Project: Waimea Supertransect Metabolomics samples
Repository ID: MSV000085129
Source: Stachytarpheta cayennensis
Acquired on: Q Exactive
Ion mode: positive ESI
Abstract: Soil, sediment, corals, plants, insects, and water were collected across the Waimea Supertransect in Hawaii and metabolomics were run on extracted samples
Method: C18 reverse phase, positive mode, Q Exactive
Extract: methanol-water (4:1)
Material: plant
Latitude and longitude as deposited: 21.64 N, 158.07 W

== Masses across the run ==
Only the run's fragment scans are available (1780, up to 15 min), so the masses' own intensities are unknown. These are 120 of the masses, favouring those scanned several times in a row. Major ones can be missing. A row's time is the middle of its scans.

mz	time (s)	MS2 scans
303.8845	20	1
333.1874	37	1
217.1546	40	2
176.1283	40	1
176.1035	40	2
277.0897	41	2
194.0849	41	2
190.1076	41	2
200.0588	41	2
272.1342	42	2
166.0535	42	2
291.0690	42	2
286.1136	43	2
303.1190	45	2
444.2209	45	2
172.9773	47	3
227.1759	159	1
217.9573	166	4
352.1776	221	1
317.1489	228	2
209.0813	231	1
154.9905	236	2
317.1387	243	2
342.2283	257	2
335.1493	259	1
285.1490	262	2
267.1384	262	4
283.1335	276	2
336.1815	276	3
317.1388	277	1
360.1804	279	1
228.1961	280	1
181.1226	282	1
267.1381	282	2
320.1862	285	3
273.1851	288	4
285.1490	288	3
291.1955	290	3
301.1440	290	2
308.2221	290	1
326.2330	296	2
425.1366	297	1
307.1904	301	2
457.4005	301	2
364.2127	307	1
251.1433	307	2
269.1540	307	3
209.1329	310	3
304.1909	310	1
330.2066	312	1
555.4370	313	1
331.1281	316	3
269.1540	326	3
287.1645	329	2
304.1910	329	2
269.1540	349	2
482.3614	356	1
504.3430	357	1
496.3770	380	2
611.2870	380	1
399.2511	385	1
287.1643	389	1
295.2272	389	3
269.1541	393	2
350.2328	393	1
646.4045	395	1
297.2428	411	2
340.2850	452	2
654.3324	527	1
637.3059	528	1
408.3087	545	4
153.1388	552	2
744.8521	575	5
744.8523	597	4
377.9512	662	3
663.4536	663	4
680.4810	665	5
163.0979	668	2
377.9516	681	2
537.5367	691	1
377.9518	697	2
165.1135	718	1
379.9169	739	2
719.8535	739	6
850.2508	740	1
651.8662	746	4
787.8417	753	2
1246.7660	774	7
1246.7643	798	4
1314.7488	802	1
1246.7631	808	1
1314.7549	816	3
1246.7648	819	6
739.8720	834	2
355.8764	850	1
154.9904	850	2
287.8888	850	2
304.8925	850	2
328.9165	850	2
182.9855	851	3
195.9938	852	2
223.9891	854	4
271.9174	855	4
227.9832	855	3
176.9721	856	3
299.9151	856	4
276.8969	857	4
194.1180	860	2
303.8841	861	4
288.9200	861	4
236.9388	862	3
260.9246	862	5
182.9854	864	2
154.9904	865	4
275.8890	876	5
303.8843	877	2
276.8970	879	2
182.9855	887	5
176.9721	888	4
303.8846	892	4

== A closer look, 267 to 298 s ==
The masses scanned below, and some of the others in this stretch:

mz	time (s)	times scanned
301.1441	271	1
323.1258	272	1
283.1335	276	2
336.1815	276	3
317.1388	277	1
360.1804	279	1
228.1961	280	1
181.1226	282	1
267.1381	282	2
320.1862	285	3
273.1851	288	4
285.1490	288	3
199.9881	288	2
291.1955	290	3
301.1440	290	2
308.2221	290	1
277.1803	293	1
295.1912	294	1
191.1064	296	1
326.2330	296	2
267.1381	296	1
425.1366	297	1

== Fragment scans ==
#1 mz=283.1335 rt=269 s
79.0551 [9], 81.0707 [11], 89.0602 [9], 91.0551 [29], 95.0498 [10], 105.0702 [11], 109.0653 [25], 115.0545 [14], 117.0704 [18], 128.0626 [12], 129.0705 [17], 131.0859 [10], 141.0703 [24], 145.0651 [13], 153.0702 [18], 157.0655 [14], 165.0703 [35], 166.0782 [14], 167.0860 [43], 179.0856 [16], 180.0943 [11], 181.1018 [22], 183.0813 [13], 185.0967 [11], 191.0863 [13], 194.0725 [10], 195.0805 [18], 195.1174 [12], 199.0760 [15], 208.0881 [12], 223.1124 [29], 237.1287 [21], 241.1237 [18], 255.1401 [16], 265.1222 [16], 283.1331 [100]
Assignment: Composition C18H19O3+; not identified further. Estimated probability 0.99.
Peak assignments: 79.0551: C6H7+; 81.0707: C6H9+; 91.0551: C7H7+ (C11H12O3 lost); 95.0498: C6H7O+ (C12H12O2 lost); 105.0702: C8H9+ (C10H10O3 lost); 109.0653: C7H9O+ (C11H10O2 lost); 115.0545: C9H7+ (C9H12O3 lost); 117.0704: C9H9+ (C9H10O3 lost); 128.0626: C10H8+•; 129.0705: C10H9+ (C8H10O3 lost); 131.0859: C10H11+ (C8H8O3 lost); 141.0703: C11H9+ (C7H10O3 lost); 145.0651: C10H9O+ (C8H10O2 lost); 153.0702: C12H9+ (C6H10O3 lost); 157.0655: C11H9O+ (C7H10O2 lost); 165.0703: C13H9+ (C5H10O3 lost); 166.0782: C13H10+•; 167.0860: C13H11+ (C5H8O3 lost); 179.0856: C14H11+ (C4H8O3 lost); 180.0943: C14H12+•; 181.1018: C14H13+ (C4H6O3 lost); 183.0813: C13H11O+ (C5H8O2 lost); 185.0967: C13H13O+ (C5H6O2 lost); 191.0863: C15H11+ (C3H8O3 lost); 195.0805: C14H11O+ (C4H8O2 lost); 195.1174: C15H15+ (C3H4O3 lost); 199.0760: C13H11O2+ (C5H8O lost); 223.1124: C16H15O+ (C2H4O2 lost); 237.1287: C17H17O+ (CH2O2 lost); 241.1237: C16H17O2+ (C2H2O lost); 255.1401: C17H19O2+ (CO lost); 283.1331: precursor

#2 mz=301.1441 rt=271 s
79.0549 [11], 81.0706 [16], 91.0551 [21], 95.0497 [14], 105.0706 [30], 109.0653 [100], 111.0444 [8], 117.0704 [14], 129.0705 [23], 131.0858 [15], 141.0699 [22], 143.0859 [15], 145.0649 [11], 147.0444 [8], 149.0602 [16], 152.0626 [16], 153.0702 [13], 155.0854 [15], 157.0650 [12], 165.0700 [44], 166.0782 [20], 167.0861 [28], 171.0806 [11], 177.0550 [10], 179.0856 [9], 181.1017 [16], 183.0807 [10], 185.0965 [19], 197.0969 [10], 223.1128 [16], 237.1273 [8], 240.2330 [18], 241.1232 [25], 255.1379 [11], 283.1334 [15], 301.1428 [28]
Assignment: Composition C18H21O4+; not identified further. Estimated probability 0.99.
Peak assignments: 79.0549: C6H7+; 81.0706: C6H9+; 91.0551: C7H7+; 95.0497: C6H7O+; 105.0706: C8H9+ (C10H12O4 lost); 109.0653: C7H9O+ (C11H12O3 lost); 111.0444: C6H7O2+ (C12H14O2 lost); 117.0704: C9H9+ (C9H12O4 lost); 129.0705: C10H9+ (C8H12O4 lost); 131.0858: C10H11+ (C8H10O4 lost); 141.0699: C11H9+ (C7H12O4 lost); 143.0859: C11H11+ (C7H10O4 lost); 145.0649: C10H9O+ (C8H12O3 lost); 147.0444: C9H7O2+ (C9H14O2 lost); 149.0602: C9H9O2+ (C9H12O2 lost); 152.0626: C12H8+•; 153.0702: C12H9+ (C6H12O4 lost); 155.0854: C12H11+ (C6H10O4 lost); 157.0650: C11H9O+ (C7H12O3 lost); 165.0700: C13H9+ (C5H12O4 lost); 166.0782: C13H10+•; 167.0861: C13H11+ (C5H10O4 lost); 171.0806: C12H11O+ (C6H10O3 lost); 177.0550: C10H9O3+ (C8H12O lost); 179.0856: C14H11+ (C4H10O4 lost); 181.1017: C14H13+ (C4H8O4 lost); 183.0807: C13H11O+ (C5H10O3 lost); 185.0965: C13H13O+ (C5H8O3 lost); 197.0969: C14H13O+ (C4H8O3 lost); 223.1128: C16H15O+ (C2H6O3 lost); 241.1232: C16H17O2+ (C2H4O2 lost); 283.1334: C18H19O3+ (H2O lost); 301.1428: precursor

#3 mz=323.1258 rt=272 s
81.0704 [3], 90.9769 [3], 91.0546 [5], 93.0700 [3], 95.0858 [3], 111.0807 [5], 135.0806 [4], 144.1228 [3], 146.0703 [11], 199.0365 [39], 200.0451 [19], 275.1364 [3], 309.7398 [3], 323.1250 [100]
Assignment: Likely formula C18H20O4 ([M+Na]+, ion C18H20NaO4+). Estimated probability 0.83.
Peak assignments: 81.0704: C6H9+; 91.0546: C7H7+; 93.0700: C7H9+; 95.0858: C7H11+; 111.0807: C7H11O+; 135.0806: C9H11O+ (C9H9NaO3 lost); 200.0451: C10H9NaO3+•; 323.1250: precursor

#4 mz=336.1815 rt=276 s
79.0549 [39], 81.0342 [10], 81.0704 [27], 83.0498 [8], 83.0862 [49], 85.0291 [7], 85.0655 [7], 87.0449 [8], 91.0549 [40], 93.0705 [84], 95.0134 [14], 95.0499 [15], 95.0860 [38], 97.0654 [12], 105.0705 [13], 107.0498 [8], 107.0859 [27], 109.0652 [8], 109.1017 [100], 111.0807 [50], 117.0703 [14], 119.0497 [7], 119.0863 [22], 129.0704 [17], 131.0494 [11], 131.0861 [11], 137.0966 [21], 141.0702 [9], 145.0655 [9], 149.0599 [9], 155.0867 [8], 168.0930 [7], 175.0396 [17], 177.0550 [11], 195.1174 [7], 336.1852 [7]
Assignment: Composition C18H26NO5+; not identified further. Estimated probability 0.97.
Peak assignments: 79.0549: C6H7+; 81.0342: C5H5O+; 81.0704: C6H9+; 83.0498: C5H7O+; 83.0862: C6H11+; 85.0291: C4H5O2+; 85.0655: C5H9O+; 87.0449: C4H7O2+; 91.0549: C7H7+; 93.0705: C7H9+; 95.0134: C5H3O2+; 95.0499: C6H7O+; 95.0860: C7H11+; 97.0654: C6H9O+; 105.0705: C8H9+; 107.0498: C7H7O+; 107.0859: C8H11+; 109.0652: C7H9O+; 109.1017: C8H13+; 111.0807: C7H11O+; 117.0703: C9H9+; 119.0497: C8H7O+; 119.0863: C9H11+; 129.0704: C10H9+; 131.0494: C9H7O+; 131.0861: C10H11+; 137.0966: C9H13O+ (C9H13NO4 lost); 141.0702: C11H9+ (C7H17NO5 lost); 145.0655: C10H9O+ (C8H17NO4 lost); 149.0599: C9H9O2+ (C9H17NO3 lost); 155.0867: C12H11+ (C6H15NO5 lost); 175.0396: C10H7O3+ (C8H19NO2 lost); 177.0550: C10H9O3+ (C8H17NO2 lost); 195.1174: C15H15+; 336.1852: precursor

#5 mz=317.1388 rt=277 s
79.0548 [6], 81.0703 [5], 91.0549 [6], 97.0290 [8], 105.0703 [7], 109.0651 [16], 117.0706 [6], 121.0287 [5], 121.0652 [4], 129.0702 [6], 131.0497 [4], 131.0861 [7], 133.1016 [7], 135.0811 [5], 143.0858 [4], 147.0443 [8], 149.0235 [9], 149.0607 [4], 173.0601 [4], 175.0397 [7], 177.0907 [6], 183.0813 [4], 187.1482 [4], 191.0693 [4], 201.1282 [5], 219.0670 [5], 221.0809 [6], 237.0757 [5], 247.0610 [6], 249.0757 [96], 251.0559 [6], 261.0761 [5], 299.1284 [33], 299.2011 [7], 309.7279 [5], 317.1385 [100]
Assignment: Composition C18H21O5+; not identified further.

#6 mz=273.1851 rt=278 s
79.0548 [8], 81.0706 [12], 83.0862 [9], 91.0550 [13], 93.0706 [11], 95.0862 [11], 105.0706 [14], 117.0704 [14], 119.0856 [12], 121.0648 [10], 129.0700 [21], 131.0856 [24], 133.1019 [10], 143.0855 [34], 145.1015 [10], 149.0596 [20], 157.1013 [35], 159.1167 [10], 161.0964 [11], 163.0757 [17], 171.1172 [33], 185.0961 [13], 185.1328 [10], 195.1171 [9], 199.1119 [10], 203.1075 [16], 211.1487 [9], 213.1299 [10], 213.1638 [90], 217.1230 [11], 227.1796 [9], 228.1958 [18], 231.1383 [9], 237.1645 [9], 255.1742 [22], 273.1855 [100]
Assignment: Composition C18H25O2+; not identified further. Estimated probability 0.99.
Peak assignments: 79.0548: C6H7+ (C12H18O2 lost); 81.0706: C6H9+ (C12H16O2 lost); 83.0862: C6H11+ (C12H14O2 lost); 91.0550: C7H7+ (C11H18O2 lost); 93.0706: C7H9+ (C11H16O2 lost); 95.0862: C7H11+ (C11H14O2 lost); 105.0706: C8H9+ (C10H16O2 lost); 117.0704: C9H9+ (C9H16O2 lost); 119.0856: C9H11+ (C9H14O2 lost); 121.0648: C8H9O+ (C10H16O lost); 129.0700: C10H9+ (C8H16O2 lost); 131.0856: C10H11+ (C8H14O2 lost); 133.1019: C10H13+ (C8H12O2 lost); 143.0855: C11H11+ (C7H14O2 lost); 145.1015: C11H13+ (C7H12O2 lost); 149.0596: C9H9O2+ (C9H16 lost); 157.1013: C12H13+ (C6H12O2 lost); 159.1167: C12H15+ (C6H10O2 lost); 161.0964: C11H13O+ (C7H12O lost); 163.0757: C10H11O2+ (C8H14 lost); 171.1172: C13H15+ (C5H10O2 lost); 185.0961: C13H13O+ (C5H12O lost); 185.1328: C14H17+ (C4H8O2 lost); 195.1171: C15H15+; 199.1119: C14H15O+ (C4H10O lost); 203.1075: C13H15O2+ (C5H10 lost); 211.1487: C16H19+ (C2H6O2 lost); 213.1638: C16H21+ (C2H4O2 lost); 217.1230: C14H17O2+ (C4H8 lost); 227.1796: C17H23+ (CH2O2 lost); 231.1383: C15H19O2+ (C3H6 lost); 237.1645: C18H21+ (2 H2O lost); 273.1855: precursor

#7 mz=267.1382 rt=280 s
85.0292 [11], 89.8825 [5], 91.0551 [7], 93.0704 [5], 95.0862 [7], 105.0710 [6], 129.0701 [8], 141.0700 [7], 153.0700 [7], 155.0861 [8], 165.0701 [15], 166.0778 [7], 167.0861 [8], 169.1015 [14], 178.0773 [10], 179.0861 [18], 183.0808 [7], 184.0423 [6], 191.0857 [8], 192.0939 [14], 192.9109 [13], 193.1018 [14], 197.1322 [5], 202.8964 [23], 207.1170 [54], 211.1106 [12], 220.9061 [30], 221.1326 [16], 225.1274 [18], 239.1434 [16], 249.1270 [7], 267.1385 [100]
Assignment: Composition C18H19O2+; not identified further. Estimated probability 1.00.
Candidates for C18H20O3 [M+H-H2O]+, with the chance of each: Allogibberic acid, C=C1CC23CC1(O)CCC2c1cccc(C)c1C3C(=O)O, p=0.11; not listed, p=0.89
Peak assignments: 85.0292: C4H5O2+ (C14H14 lost); 91.0551: C7H7+ (C11H12O2 lost); 93.0704: C7H9+ (C11H10O2 lost); 95.0862: C7H11+ (C11H8O2 lost); 105.0710: C8H9+ (C10H10O2 lost); 129.0701: C10H9+ (C8H10O2 lost); 141.0700: C11H9+ (C7H10O2 lost); 153.0700: C12H9+ (C6H10O2 lost); 155.0861: C12H11+ (C6H8O2 lost); 165.0701: C13H9+ (C5H10O2 lost); 166.0778: C13H10+•; 167.0861: C13H11+ (C5H8O2 lost); 169.1015: C13H13+ (C5H6O2 lost); 179.0861: C14H11+ (C4H8O2 lost); 183.0808: C13H11O+ (C5H8O lost); 191.0857: C15H11+ (C3H8O2 lost); 192.0939: C15H12+•; 193.1018: C15H13+ (C3H6O2 lost); 207.1170: C16H15+ (C2H4O2 lost); 221.1326: C17H17+ (CH2O2 lost); 239.1434: C17H19O+ (CO lost); 267.1385: precursor

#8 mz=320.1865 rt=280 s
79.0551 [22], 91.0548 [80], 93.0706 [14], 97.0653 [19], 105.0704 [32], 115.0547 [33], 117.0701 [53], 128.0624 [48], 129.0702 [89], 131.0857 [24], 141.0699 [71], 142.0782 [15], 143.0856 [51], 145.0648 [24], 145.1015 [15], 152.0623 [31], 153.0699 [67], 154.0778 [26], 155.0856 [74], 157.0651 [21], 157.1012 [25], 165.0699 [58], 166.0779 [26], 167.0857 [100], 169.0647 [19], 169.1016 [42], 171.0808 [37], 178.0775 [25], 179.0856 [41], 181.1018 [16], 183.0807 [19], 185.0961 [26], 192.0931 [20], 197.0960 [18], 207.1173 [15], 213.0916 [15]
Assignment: Ion formula probably C18H26NO4+. Estimated probability 0.50.
Peak assignments: 79.0551: C6H7+; 91.0548: C7H7+; 93.0706: C7H9+; 97.0653: C6H9O+; 105.0704: C8H9+; 115.0547: C9H7+; 117.0701: C9H9+; 128.0624: C10H8+•; 129.0702: C10H9+ (C8H17NO4 lost); 131.0857: C10H11+ (C8H15NO4 lost); 141.0699: C11H9+ (C7H17NO4 lost); 142.0782: C11H10+•; 143.0856: C11H11+ (C7H15NO4 lost); 145.0648: C10H9O+ (C8H17NO3 lost); 145.1015: C11H13+ (C7H13NO4 lost); 152.0623: C12H8+•; 153.0699: C12H9+; 154.0778: C12H10+•; 155.0856: C12H11+ (C6H15NO4 lost); 157.0651: C11H9O+ (C7H17NO3 lost); 157.1012: C12H13+ (C6H13NO4 lost); 165.0699: C13H9+; 166.0779: C13H10+•; 167.0857: C13H11+; 169.0647: C12H9O+; 169.1016: C13H13+ (C5H13NO4 lost); 171.0808: C12H11O+ (C6H15NO3 lost); 185.0961: C13H13O+ (C5H13NO3 lost); 207.1173: C16H15+

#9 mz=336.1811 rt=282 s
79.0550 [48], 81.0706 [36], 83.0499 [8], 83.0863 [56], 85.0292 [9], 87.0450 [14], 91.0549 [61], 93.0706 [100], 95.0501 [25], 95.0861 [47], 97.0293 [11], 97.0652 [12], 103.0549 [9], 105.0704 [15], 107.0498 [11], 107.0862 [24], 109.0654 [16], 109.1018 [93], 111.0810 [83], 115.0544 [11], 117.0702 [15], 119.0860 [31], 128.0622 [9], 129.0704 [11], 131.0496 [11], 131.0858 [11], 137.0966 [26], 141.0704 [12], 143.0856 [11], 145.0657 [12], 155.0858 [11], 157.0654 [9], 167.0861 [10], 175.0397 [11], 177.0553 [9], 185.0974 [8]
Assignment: Likely formula C18H22O5 ([M+NH4]+, ion C18H26NO5+). Estimated probability 0.94.
Peak assignments: 79.0550: C6H7+; 81.0706: C6H9+; 83.0499: C5H7O+; 83.0863: C6H11+; 85.0292: C4H5O2+; 87.0450: C4H7O2+; 91.0549: C7H7+; 93.0706: C7H9+; 95.0501: C6H7O+; 95.0861: C7H11+; 97.0293: C5H5O2+; 97.0652: C6H9O+; 103.0549: C8H7+; 105.0704: C8H9+; 107.0498: C7H7O+; 107.0862: C8H11+; 109.0654: C7H9O+; 109.1018: C8H13+; 111.0810: C7H11O+; 115.0544: C9H7+; 117.0702: C9H9+; 119.0860: C9H11+; 129.0704: C10H9+; 131.0496: C9H7O+; 131.0858: C10H11+; 137.0966: C9H13O+ (C9H13NO4 lost); 141.0704: C11H9+ (C7H17NO5 lost); 143.0856: C11H11+ (C7H15NO5 lost); 145.0657: C10H9O+ (C8H17NO4 lost); 155.0858: C12H11+ (C6H15NO5 lost); 157.0654: C11H9O+ (C7H17NO4 lost); 167.0861: C13H11+; 175.0397: C10H7O3+ (C8H19NO2 lost); 177.0553: C10H9O3+ (C8H17NO2 lost); 185.0974: C13H13O+ (C5H13NO4 lost)

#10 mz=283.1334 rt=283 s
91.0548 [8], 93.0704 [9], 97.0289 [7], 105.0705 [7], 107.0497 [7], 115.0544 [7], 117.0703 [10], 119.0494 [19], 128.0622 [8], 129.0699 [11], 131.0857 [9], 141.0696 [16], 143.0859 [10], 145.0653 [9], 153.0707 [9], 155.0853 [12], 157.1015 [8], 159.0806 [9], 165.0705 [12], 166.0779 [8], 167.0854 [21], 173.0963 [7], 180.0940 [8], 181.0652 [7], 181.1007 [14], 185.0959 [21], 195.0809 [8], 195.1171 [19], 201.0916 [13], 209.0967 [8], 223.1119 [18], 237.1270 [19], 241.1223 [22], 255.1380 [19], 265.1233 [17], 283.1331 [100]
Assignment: Composition C18H19O3+; not identified further. Estimated probability 0.99.
Peak assignments: 91.0548: C7H7+ (C11H12O3 lost); 93.0704: C7H9+ (C11H10O3 lost); 97.0289: C5H5O2+ (C13H14O lost); 105.0705: C8H9+ (C10H10O3 lost); 107.0497: C7H7O+ (C11H12O2 lost); 115.0544: C9H7+ (C9H12O3 lost); 117.0703: C9H9+ (C9H10O3 lost); 119.0494: C8H7O+ (C10H12O2 lost); 128.0622: C10H8+•; 129.0699: C10H9+ (C8H10O3 lost); 131.0857: C10H11+ (C8H8O3 lost); 141.0696: C11H9+ (C7H10O3 lost); 143.0859: C11H11+ (C7H8O3 lost); 145.0653: C10H9O+ (C8H10O2 lost); 153.0707: C12H9+ (C6H10O3 lost); 155.0853: C12H11+ (C6H8O3 lost); 157.1015: C12H13+ (C6H6O3 lost); 159.0806: C11H11O+ (C7H8O2 lost); 165.0705: C13H9+ (C5H10O3 lost); 166.0779: C13H10+•; 167.0854: C13H11+ (C5H8O3 lost); 173.0963: C12H13O+ (C6H6O2 lost); 180.0940: C14H12+•; 181.0652: C13H9O+ (C5H10O2 lost); 195.0809: C14H11O+ (C4H8O2 lost); 195.1171: C15H15+ (C3H4O3 lost); 201.0916: C13H13O2+ (C5H6O lost); 209.0967: C15H13O+ (C3H6O2 lost); 223.1119: C16H15O+ (C2H4O2 lost); 255.1380: C17H19O2+ (CO lost); 265.1233: C18H17O2+ (H2O lost); 283.1331: precursor

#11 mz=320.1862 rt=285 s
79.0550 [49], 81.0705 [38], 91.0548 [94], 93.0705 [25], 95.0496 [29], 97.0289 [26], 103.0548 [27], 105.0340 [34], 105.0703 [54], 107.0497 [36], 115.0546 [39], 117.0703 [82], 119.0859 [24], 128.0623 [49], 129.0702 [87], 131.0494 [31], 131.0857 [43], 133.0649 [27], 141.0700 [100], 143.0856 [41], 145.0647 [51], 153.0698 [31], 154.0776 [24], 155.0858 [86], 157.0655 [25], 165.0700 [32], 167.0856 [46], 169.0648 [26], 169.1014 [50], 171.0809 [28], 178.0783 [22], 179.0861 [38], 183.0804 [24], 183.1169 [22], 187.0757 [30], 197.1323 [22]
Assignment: Ion formula probably C18H26NO4+. Estimated probability 0.50.
Peak assignments: 79.0550: C6H7+; 81.0705: C6H9+; 91.0548: C7H7+; 93.0705: C7H9+; 95.0496: C6H7O+; 97.0289: C5H5O2+; 103.0548: C8H7+; 105.0340: C7H5O+; 105.0703: C8H9+; 107.0497: C7H7O+; 115.0546: C9H7+; 117.0703: C9H9+; 119.0859: C9H11+; 128.0623: C10H8+•; 129.0702: C10H9+ (C8H17NO4 lost); 131.0494: C9H7O+ (C9H19NO3 lost); 131.0857: C10H11+ (C8H15NO4 lost); 133.0649: C9H9O+ (C9H17NO3 lost); 141.0700: C11H9+ (C7H17NO4 lost); 143.0856: C11H11+ (C7H15NO4 lost); 145.0647: C10H9O+ (C8H17NO3 lost); 153.0698: C12H9+; 154.0776: C12H10+•; 155.0858: C12H11+ (C6H15NO4 lost); 157.0655: C11H9O+ (C7H17NO3 lost); 165.0700: C13H9+; 167.0856: C13H11+; 169.0648: C12H9O+; 169.1014: C13H13+ (C5H13NO4 lost); 171.0809: C12H11O+ (C6H15NO3 lost); 183.1169: C14H15+ (C4H11NO4 lost); 187.0757: C12H11O2+ (C6H15NO2 lost)

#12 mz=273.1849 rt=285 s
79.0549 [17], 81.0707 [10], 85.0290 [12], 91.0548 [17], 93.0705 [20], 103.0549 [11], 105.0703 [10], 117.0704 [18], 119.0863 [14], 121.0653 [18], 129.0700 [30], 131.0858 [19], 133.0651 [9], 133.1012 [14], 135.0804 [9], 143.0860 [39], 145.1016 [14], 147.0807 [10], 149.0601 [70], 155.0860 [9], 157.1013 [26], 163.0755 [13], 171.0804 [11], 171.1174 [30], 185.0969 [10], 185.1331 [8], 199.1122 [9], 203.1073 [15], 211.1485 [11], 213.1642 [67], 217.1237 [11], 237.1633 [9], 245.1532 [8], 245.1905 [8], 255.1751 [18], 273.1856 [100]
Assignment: Composition C18H25O2+; not identified further. Estimated probability 0.99.
Peak assignments: 79.0549: C6H7+ (C12H18O2 lost); 81.0707: C6H9+ (C12H16O2 lost); 85.0290: C4H5O2+ (C14H20 lost); 91.0548: C7H7+ (C11H18O2 lost); 93.0705: C7H9+ (C11H16O2 lost); 103.0549: C8H7+ (C10H18O2 lost); 105.0703: C8H9+ (C10H16O2 lost); 117.0704: C9H9+ (C9H16O2 lost); 119.0863: C9H11+ (C9H14O2 lost); 121.0653: C8H9O+ (C10H16O lost); 129.0700: C10H9+ (C8H16O2 lost); 131.0858: C10H11+ (C8H14O2 lost); 133.0651: C9H9O+ (C9H16O lost); 133.1012: C10H13+ (C8H12O2 lost); 135.0804: C9H11O+ (C9H14O lost); 143.0860: C11H11+ (C7H14O2 lost); 145.1016: C11H13+ (C7H12O2 lost); 147.0807: C10H11O+ (C8H14O lost); 149.0601: C9H9O2+ (C9H16 lost); 155.0860: C12H11+ (C6H14O2 lost); 157.1013: C12H13+ (C6H12O2 lost); 163.0755: C10H11O2+ (C8H14 lost); 171.0804: C12H11O+ (C6H14O lost); 171.1174: C13H15+ (C5H10O2 lost); 185.0969: C13H13O+ (C5H12O lost); 185.1331: C14H17+ (C4H8O2 lost); 199.1122: C14H15O+ (C4H10O lost); 203.1073: C13H15O2+ (C5H10 lost); 211.1485: C16H19+ (C2H6O2 lost); 213.1642: C16H21+ (C2H4O2 lost); 217.1237: C14H17O2+ (C4H8 lost); 245.1905: C17H25O+ (CO lost); 255.1751: C18H23O+ (H2O lost); 273.1856: precursor

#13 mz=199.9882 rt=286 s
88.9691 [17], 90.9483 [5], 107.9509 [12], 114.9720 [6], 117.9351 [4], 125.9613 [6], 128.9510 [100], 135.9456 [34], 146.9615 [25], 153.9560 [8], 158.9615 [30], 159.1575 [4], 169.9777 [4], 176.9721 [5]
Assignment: Reads as inorganic or metal-containing ion. Estimated probability 0.80.

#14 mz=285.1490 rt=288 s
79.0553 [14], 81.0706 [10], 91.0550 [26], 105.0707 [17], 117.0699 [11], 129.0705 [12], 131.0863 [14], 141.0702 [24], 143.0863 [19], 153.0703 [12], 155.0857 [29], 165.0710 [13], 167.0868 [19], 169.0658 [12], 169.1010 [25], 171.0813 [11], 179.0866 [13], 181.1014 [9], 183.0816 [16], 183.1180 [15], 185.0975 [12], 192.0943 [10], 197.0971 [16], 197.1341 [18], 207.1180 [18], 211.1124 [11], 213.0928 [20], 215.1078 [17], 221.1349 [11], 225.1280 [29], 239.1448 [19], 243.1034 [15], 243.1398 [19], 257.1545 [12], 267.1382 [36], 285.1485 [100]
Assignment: Composition C18H21O3+; not identified further. Estimated probability 1.00.
Peak assignments: 79.0553: C6H7+; 81.0706: C6H9+; 91.0550: C7H7+ (C11H14O3 lost); 105.0707: C8H9+ (C10H12O3 lost); 117.0699: C9H9+ (C9H12O3 lost); 129.0705: C10H9+ (C8H12O3 lost); 131.0863: C10H11+ (C8H10O3 lost); 141.0702: C11H9+ (C7H12O3 lost); 143.0863: C11H11+ (C7H10O3 lost); 153.0703: C12H9+ (C6H12O3 lost); 155.0857: C12H11+ (C6H10O3 lost); 165.0710: C13H9+ (C5H12O3 lost); 167.0868: C13H11+ (C5H10O3 lost); 169.0658: C12H9O+ (C6H12O2 lost); 171.0813: C12H11O+ (C6H10O2 lost); 179.0866: C14H11+ (C4H10O3 lost); 181.1014: C14H13+ (C4H8O3 lost); 183.0816: C13H11O+ (C5H10O2 lost); 183.1180: C14H15+ (C4H6O3 lost); 185.0975: C13H13O+ (C5H8O2 lost); 192.0943: C15H12+•; 197.0971: C14H13O+ (C4H8O2 lost); 197.1341: C15H17+ (C3H4O3 lost); 207.1180: C16H15+ (C2H6O3 lost); 211.1124: C15H15O+ (C3H6O2 lost); 213.0928: C14H13O2+ (C4H8O lost); 215.1078: C14H15O2+ (C4H6O lost); 225.1280: C16H17O+ (C2H4O2 lost); 239.1448: C17H19O+ (CH2O2 lost); 243.1034: C15H15O3+ (C3H6 lost); 243.1398: C16H19O2+ (C2H2O lost); 257.1545: C17H21O2+ (CO lost); 267.1382: C18H19O2+ (H2O lost); 285.1485: precursor

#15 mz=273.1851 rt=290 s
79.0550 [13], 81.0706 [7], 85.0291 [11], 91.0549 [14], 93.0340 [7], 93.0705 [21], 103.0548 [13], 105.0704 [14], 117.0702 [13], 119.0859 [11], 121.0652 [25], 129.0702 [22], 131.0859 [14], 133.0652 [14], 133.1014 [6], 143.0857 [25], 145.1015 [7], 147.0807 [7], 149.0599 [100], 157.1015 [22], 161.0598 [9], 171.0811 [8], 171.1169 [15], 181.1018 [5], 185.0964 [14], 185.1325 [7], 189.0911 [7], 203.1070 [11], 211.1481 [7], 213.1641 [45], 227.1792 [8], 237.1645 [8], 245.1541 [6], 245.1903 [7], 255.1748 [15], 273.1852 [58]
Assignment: Composition C18H25O2+; not identified further. Estimated probability 0.99.
Peak assignments: 79.0550: C6H7+ (C12H18O2 lost); 81.0706: C6H9+ (C12H16O2 lost); 85.0291: C4H5O2+ (C14H20 lost); 91.0549: C7H7+ (C11H18O2 lost); 93.0340: C6H5O+ (C12H20O lost); 93.0705: C7H9+ (C11H16O2 lost); 103.0548: C8H7+ (C10H18O2 lost); 105.0704: C8H9+ (C10H16O2 lost); 117.0702: C9H9+ (C9H16O2 lost); 119.0859: C9H11+ (C9H14O2 lost); 121.0652: C8H9O+ (C10H16O lost); 129.0702: C10H9+ (C8H16O2 lost); 131.0859: C10H11+ (C8H14O2 lost); 133.0652: C9H9O+ (C9H16O lost); 133.1014: C10H13+ (C8H12O2 lost); 143.0857: C11H11+ (C7H14O2 lost); 145.1015: C11H13+ (C7H12O2 lost); 147.0807: C10H11O+ (C8H14O lost); 149.0599: C9H9O2+ (C9H16 lost); 157.1015: C12H13+ (C6H12O2 lost); 161.0598: C10H9O2+ (C8H16 lost); 171.0811: C12H11O+ (C6H14O lost); 171.1169: C13H15+ (C5H10O2 lost); 185.0964: C13H13O+ (C5H12O lost); 185.1325: C14H17+ (C4H8O2 lost); 189.0911: C12H13O2+ (C6H12 lost); 203.1070: C13H15O2+ (C5H10 lost); 213.1641: C16H21+ (C2H4O2 lost); 237.1645: C18H21+ (2 H2O lost); 245.1541: C16H21O2+ (C2H4 lost); 245.1903: C17H25O+ (CO lost); 255.1748: C18H23O+ (H2O lost); 273.1852: precursor

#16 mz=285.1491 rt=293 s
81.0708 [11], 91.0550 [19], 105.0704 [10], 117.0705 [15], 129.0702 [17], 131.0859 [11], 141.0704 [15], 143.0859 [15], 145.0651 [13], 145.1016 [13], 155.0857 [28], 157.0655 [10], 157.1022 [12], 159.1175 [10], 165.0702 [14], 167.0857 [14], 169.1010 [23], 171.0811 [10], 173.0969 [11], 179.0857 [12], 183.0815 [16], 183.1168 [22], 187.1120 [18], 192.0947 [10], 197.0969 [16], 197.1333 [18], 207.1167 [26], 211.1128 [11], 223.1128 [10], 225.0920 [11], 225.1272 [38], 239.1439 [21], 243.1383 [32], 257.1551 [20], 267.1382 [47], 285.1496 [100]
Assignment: Composition C18H21O3+; not identified further. Estimated probability 1.00.
Peak assignments: 81.0708: C6H9+; 91.0550: C7H7+ (C11H14O3 lost); 105.0704: C8H9+ (C10H12O3 lost); 117.0705: C9H9+ (C9H12O3 lost); 129.0702: C10H9+ (C8H12O3 lost); 131.0859: C10H11+ (C8H10O3 lost); 141.0704: C11H9+ (C7H12O3 lost); 143.0859: C11H11+ (C7H10O3 lost); 145.0651: C10H9O+ (C8H12O2 lost); 145.1016: C11H13+ (C7H8O3 lost); 155.0857: C12H11+ (C6H10O3 lost); 157.0655: C11H9O+ (C7H12O2 lost); 157.1022: C12H13+ (C6H8O3 lost); 159.1175: C12H15+ (C6H6O3 lost); 165.0702: C13H9+ (C5H12O3 lost); 167.0857: C13H11+ (C5H10O3 lost); 171.0811: C12H11O+ (C6H10O2 lost); 173.0969: C12H13O+ (C6H8O2 lost); 179.0857: C14H11+ (C4H10O3 lost); 183.0815: C13H11O+ (C5H10O2 lost); 183.1168: C14H15+ (C4H6O3 lost); 187.1120: C13H15O+ (C5H6O2 lost); 192.0947: C15H12+•; 197.0969: C14H13O+ (C4H8O2 lost); 197.1333: C15H17+ (C3H4O3 lost); 211.1128: C15H15O+ (C3H6O2 lost); 223.1128: C16H15O+ (C2H6O2 lost); 225.0920: C15H13O2+ (C3H8O lost); 239.1439: C17H19O+ (CH2O2 lost); 243.1383: C16H19O2+ (C2H2O lost); 257.1551: C17H21O2+ (CO lost); 267.1382: C18H19O2+ (H2O lost); 285.1496: precursor

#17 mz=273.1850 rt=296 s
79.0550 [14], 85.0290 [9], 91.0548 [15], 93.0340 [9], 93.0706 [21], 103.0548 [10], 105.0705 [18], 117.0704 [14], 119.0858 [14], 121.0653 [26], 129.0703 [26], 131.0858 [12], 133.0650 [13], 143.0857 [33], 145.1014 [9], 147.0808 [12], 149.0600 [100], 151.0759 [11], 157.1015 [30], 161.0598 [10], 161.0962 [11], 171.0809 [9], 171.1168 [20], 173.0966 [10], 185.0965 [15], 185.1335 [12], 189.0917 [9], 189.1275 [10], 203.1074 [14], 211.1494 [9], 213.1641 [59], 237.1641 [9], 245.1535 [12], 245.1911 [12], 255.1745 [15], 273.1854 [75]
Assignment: Composition C18H25O2+; not identified further. Estimated probability 0.99.
Peak assignments: 79.0550: C6H7+ (C12H18O2 lost); 85.0290: C4H5O2+ (C14H20 lost); 91.0548: C7H7+ (C11H18O2 lost); 93.0340: C6H5O+ (C12H20O lost); 93.0706: C7H9+ (C11H16O2 lost); 103.0548: C8H7+ (C10H18O2 lost); 105.0705: C8H9+ (C10H16O2 lost); 117.0704: C9H9+ (C9H16O2 lost); 119.0858: C9H11+ (C9H14O2 lost); 121.0653: C8H9O+ (C10H16O lost); 129.0703: C10H9+ (C8H16O2 lost); 131.0858: C10H11+ (C8H14O2 lost); 133.0650: C9H9O+ (C9H16O lost); 143.0857: C11H11+ (C7H14O2 lost); 145.1014: C11H13+ (C7H12O2 lost); 147.0808: C10H11O+ (C8H14O lost); 149.0600: C9H9O2+ (C9H16 lost); 151.0759: C9H11O2+ (C9H14 lost); 157.1015: C12H13+ (C6H12O2 lost); 161.0598: C10H9O2+ (C8H16 lost); 161.0962: C11H13O+ (C7H12O lost); 171.0809: C12H11O+ (C6H14O lost); 171.1168: C13H15+ (C5H10O2 lost); 173.0966: C12H13O+ (C6H12O lost); 185.0965: C13H13O+ (C5H12O lost); 185.1335: C14H17+ (C4H8O2 lost); 189.0917: C12H13O2+ (C6H12 lost); 189.1275: C13H17O+ (C5H8O lost); 203.1074: C13H15O2+ (C5H10 lost); 211.1494: C16H19+ (C2H6O2 lost); 213.1641: C16H21+ (C2H4O2 lost); 237.1641: C18H21+ (2 H2O lost); 245.1911: C17H25O+ (CO lost); 255.1745: C18H23O+ (H2O lost); 273.1854: precursor

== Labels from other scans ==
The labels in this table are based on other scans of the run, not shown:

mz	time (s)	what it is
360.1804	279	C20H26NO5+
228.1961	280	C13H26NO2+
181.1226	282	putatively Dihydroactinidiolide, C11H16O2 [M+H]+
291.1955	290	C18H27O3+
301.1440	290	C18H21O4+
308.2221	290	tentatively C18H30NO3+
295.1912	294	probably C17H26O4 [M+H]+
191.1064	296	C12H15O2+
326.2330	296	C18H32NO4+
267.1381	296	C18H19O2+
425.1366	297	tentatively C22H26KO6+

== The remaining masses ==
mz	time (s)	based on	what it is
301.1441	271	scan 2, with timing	probably [M+H]+ of the molecule that gives 323.1258 (C18H20O4)
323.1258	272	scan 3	probably C18H20O4 [M+Na]+
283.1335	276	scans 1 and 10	C18H19O3+
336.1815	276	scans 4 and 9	probably C18H22O5 [M+NH4]+
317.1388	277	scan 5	probably C18H21O5+
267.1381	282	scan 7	C18H19O2+
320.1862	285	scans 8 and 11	tentatively C18H26NO4+
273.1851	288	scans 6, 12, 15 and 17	C18H25O2+
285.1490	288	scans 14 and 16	C18H21O3+
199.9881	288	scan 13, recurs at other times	probably an inorganic or metal-containing ion (perhaps background, or a peak's tail)
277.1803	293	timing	probably [M+H-H2O]+ of the molecule that gives 295.1912 (C17H26O4)

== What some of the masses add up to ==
- At 272 s, 2 masses probably come from one molecule, C18H20O4: 323.1258 [M+Na]+ and 301.1441 [M+H]+.
- At 294 s, 2 masses probably come from one molecule, C17H26O4: 295.1912 [M+H]+ and 277.1803 [M+H-H2O]+.